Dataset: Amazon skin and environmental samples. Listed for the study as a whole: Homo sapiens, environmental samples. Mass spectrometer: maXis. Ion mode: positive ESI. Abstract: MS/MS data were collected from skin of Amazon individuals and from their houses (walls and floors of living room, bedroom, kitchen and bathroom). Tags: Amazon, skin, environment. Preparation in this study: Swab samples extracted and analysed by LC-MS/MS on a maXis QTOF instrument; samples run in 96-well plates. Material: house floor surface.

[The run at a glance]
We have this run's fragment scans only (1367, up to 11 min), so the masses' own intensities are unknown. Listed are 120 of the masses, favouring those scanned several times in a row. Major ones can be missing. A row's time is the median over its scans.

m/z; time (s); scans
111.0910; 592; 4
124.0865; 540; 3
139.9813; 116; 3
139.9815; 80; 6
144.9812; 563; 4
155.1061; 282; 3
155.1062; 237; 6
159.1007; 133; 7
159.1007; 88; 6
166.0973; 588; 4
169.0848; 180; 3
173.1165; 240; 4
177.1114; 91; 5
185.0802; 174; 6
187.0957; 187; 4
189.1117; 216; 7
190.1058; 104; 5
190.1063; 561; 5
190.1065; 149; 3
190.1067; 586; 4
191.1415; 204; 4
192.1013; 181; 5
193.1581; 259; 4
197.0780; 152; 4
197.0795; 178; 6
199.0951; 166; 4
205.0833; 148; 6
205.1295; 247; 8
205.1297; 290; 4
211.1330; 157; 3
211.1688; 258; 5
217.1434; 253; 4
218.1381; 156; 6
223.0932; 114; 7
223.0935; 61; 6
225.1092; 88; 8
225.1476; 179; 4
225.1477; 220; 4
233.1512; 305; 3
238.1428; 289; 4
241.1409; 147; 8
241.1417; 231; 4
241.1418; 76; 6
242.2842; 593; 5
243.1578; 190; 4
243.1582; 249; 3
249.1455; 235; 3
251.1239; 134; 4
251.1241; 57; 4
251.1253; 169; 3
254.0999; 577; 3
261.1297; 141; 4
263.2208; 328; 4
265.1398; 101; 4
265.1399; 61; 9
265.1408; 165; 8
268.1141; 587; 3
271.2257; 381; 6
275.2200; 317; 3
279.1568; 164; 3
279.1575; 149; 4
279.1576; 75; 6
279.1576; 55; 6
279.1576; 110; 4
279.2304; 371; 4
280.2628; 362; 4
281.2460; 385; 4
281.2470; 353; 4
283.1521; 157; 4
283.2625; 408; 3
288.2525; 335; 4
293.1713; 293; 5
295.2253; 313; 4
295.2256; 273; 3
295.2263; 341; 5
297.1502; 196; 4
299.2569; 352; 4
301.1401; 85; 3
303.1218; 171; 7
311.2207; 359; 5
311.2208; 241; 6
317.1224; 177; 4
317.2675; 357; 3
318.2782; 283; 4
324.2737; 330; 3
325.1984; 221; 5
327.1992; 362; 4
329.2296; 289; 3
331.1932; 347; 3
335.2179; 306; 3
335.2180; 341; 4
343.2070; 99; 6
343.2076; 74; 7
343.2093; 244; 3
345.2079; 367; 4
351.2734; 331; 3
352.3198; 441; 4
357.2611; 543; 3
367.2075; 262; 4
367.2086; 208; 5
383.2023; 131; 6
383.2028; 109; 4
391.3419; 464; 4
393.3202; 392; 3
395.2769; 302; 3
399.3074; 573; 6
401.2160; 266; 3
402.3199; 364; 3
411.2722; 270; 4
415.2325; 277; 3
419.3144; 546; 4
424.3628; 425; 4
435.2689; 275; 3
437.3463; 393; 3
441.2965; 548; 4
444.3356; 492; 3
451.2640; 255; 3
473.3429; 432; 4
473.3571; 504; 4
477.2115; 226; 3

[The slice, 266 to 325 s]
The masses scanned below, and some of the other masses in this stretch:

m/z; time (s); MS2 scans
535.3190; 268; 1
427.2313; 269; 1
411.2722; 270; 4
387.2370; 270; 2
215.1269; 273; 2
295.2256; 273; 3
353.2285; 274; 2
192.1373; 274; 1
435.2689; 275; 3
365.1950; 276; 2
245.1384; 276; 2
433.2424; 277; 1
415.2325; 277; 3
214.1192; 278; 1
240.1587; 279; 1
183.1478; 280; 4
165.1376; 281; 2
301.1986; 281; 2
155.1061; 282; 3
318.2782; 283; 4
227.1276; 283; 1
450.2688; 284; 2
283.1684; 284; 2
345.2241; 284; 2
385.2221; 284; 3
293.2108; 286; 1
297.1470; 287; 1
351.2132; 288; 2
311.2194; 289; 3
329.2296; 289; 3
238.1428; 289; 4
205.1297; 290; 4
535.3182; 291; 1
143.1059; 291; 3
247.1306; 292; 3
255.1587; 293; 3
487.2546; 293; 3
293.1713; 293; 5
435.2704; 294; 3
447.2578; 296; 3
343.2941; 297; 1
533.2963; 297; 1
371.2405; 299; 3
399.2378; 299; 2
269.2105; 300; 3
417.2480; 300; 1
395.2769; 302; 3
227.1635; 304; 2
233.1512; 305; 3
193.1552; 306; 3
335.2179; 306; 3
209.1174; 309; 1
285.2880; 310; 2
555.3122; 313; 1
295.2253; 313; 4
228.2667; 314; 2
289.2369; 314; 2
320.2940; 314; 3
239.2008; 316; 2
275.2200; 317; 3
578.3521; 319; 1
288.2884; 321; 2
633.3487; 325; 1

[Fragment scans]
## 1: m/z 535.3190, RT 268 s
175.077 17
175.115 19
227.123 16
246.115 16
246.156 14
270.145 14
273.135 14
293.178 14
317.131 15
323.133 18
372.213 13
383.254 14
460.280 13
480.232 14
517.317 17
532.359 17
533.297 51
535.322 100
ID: No confident match or formula.

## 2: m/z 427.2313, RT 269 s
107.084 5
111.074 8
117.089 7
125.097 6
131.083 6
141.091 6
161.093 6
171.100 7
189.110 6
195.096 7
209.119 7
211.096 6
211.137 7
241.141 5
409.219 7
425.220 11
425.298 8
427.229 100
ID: Best ion formula, uncertain: C20H36NaO8+.

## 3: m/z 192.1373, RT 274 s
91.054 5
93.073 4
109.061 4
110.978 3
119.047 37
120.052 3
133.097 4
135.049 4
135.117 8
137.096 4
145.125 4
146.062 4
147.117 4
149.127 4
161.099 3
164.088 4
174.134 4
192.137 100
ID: Composition C12H18NO+; not identified further. A better scan would help confirm this.

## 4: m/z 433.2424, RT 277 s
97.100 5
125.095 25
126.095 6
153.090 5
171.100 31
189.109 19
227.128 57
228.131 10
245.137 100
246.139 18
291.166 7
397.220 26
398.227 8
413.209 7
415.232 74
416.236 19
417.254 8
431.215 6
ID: Best ion formula, uncertain: C21H37O9+.
Peak formulas, by exact mass:
125.095: C8H13O+
153.090: C9H13O2+
227.128: C12H19O4+
245.137: C12H21O5+
397.220: C21H33O7+
415.232: C21H35O8+

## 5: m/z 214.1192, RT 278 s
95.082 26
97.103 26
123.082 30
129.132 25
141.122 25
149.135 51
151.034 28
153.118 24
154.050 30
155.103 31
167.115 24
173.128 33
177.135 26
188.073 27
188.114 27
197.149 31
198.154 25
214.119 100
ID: Best ion formula, uncertain: C12H17NNaO+. This ion alone may not settle the call. Some main peaks are unassigned, so the spectrum may be mixed.

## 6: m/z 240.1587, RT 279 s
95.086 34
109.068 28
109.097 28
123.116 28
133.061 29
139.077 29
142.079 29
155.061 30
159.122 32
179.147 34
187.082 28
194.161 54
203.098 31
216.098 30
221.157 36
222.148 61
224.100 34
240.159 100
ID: Best ion formula, uncertain: C13H22NO3+. A better scan would help confirm this. Some main peaks are unassigned, so the spectrum may be mixed.

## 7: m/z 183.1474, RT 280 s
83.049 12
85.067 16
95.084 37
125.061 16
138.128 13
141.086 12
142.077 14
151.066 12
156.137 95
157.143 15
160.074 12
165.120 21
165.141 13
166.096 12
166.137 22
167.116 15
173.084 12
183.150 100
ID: Mass differences fit HCN to 156.137.

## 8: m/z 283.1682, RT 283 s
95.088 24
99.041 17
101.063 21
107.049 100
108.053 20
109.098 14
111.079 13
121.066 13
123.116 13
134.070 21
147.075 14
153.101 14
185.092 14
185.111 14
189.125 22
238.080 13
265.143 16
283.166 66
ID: By mass alone: 121.066 C8H9O+.

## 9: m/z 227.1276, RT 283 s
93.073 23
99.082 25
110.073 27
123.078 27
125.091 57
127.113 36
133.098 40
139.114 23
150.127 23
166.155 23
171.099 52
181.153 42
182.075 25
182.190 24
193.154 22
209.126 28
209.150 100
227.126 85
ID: By mass alone: 150.127 C10H16N+, 99.082 C6H11O+.

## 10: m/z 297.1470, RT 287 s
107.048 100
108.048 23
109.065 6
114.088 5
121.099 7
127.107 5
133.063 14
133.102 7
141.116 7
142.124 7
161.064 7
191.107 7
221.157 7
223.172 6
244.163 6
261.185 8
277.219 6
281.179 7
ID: Composition C19H21O3+; not identified further. A better scan would help confirm this.

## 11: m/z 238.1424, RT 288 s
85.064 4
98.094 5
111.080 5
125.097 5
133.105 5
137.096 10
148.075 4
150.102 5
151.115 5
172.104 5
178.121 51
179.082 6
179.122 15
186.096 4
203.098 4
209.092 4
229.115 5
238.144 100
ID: Best ion formula, uncertain: C13H20NO3+. A better scan would help confirm this.

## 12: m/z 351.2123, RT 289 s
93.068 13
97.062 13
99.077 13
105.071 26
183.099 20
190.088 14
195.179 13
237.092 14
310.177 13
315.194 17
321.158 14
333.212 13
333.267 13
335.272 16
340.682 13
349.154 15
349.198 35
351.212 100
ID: Best ion formula, uncertain: C18H32NaO5+. This ion alone may not settle the call.

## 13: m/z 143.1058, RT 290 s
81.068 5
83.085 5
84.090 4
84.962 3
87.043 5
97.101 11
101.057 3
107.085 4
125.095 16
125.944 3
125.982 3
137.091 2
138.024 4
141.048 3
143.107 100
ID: Likely formula C8H14O2 ([M+H]+, ion C8H15O2+). A better scan would help confirm this.
Possible structures for C8H14O2 [M+H]+ (probability):
14% CCCC1CCCC(=O)O1
6% gamma-Octanolactone, CCCCC1CCC(=O)O1
80% none of these
Peak formulas, by exact mass:
83.085: C6H11+
87.043: C4H7O2+
97.101: C7H13+
107.085: C8H11+
125.095: C8H13O+
143.107: C8H15O2+ (precursor)

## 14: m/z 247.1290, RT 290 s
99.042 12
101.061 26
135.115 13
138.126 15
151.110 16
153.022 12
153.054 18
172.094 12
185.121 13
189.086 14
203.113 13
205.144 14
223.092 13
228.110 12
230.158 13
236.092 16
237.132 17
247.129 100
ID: Best ion formula, uncertain: C13H20NaO3+. This ion alone may not settle the call. Some main peaks are unassigned, so the spectrum may be mixed.

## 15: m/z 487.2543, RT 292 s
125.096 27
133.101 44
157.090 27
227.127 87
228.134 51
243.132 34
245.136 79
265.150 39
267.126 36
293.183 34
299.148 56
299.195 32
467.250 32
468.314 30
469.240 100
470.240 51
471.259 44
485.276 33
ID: By mass alone: 133.101 C10H13+. Candidate ion formulas, none certain: C26H33F2N4O3+ 0.11.

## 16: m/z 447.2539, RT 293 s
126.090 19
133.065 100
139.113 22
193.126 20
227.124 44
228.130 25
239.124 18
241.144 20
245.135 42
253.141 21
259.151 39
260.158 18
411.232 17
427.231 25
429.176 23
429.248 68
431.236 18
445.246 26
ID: Mass differences fit 2 H2O to 411.232. By mass alone: 139.113 C9H15O+.

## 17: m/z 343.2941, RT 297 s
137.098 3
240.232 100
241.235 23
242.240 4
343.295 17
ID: Composition C19H39N2O3+; not identified further. Likely class: Carboxylic acids and derivatives. A better scan would help confirm this.
Peak formulas, by exact mass:
240.232: C15H30NO+
343.295: C19H39N2O3+ (precursor)

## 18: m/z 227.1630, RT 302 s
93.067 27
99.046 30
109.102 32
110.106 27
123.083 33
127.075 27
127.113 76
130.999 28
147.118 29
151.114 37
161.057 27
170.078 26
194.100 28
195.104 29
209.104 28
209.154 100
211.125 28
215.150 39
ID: Composition C13H23O3+; not identified further. A better scan would help confirm this. Some main peaks are unassigned, so the spectrum may be mixed.

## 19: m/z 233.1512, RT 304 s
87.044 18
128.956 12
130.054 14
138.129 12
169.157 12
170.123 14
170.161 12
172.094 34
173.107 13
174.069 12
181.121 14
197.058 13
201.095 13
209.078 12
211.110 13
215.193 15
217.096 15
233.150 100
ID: By mass alone: 173.107 C11H13N2+, 87.044 C4H7O2+.

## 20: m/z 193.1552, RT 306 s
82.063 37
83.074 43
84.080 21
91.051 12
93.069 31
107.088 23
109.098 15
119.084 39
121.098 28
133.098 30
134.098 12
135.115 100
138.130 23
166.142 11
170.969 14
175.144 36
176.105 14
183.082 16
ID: Mass differences fit H2O to 175.144.

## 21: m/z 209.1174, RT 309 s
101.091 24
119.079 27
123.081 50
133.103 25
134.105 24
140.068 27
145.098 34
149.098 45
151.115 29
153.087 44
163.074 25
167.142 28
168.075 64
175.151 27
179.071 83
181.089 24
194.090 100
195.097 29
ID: By mass alone: 123.081 C8H11O+.

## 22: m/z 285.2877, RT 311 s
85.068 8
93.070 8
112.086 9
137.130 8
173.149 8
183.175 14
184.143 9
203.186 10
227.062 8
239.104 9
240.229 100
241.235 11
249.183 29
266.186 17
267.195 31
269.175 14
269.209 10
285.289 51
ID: Mass differences fit C2H7N to 240.229.

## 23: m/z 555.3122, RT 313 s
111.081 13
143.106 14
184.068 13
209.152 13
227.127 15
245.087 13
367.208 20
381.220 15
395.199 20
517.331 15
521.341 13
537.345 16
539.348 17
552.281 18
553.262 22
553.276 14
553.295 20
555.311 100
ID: Best ion formula, uncertain: C27H48NaO10+. This ion alone may not settle the call.

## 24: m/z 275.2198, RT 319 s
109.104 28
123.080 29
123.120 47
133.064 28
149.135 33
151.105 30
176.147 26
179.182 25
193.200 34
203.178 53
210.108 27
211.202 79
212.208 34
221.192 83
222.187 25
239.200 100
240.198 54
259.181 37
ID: Not annotated.

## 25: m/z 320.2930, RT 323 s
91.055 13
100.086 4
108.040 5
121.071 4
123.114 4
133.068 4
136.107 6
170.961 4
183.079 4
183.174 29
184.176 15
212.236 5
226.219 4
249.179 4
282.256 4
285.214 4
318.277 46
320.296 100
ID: Best ion formula, uncertain: C21H38NO+. A better scan would help confirm this.

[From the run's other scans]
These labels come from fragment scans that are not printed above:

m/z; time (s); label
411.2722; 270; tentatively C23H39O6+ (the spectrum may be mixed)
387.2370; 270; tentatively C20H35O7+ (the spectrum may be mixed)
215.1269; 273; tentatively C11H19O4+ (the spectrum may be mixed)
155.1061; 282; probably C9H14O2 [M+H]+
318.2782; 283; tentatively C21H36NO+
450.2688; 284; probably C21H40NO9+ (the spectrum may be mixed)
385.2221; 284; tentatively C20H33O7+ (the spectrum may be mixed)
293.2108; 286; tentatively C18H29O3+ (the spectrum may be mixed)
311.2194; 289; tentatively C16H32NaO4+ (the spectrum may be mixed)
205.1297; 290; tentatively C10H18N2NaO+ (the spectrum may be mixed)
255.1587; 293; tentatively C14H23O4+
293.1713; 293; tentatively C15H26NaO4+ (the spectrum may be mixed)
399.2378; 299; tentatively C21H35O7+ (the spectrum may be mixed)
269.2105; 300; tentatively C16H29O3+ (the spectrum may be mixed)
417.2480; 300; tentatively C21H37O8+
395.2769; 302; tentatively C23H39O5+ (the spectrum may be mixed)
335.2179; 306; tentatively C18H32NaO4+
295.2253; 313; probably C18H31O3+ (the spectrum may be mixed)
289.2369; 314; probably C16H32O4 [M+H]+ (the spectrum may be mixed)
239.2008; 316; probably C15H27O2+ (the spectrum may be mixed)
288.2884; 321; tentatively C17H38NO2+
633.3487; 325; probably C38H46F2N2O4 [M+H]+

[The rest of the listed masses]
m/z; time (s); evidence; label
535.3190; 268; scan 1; unlabelled
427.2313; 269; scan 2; tentatively C20H36NaO8+
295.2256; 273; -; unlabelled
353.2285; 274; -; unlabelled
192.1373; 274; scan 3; probably C12H18NO+
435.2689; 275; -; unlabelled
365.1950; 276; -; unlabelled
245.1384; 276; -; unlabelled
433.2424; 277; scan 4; tentatively C21H37O9+
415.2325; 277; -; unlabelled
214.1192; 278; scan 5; tentatively C12H17NNaO+ (the spectrum may be mixed)
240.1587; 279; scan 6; tentatively C13H22NO3+ (the spectrum may be mixed)
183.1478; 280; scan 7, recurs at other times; unlabelled (perhaps background, or a peak's tail)
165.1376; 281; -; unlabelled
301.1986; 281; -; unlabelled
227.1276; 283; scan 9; unlabelled
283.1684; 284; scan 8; unlabelled
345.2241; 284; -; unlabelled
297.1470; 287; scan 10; probably C19H21O3+
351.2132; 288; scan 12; tentatively C18H32NaO5+
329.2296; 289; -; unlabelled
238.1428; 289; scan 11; tentatively C13H20NO3+
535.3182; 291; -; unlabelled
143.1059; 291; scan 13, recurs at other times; probably C8H14O2 [M+H]+ (perhaps background, or a peak's tail)
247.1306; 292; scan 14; tentatively C13H20NaO3+ (the spectrum may be mixed)
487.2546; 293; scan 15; unlabelled
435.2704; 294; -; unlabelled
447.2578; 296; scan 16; unlabelled
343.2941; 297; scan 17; probably C19H39N2O3+
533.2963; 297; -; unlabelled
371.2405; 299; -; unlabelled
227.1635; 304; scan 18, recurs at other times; probably C13H23O3+ (the spectrum may be mixed) (perhaps background, or a peak's tail)
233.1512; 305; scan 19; unlabelled
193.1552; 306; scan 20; unlabelled
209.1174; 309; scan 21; unlabelled
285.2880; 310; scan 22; unlabelled
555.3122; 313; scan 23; tentatively C27H48NaO10+
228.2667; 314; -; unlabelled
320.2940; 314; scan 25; tentatively C21H38NO+
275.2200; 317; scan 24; unlabelled
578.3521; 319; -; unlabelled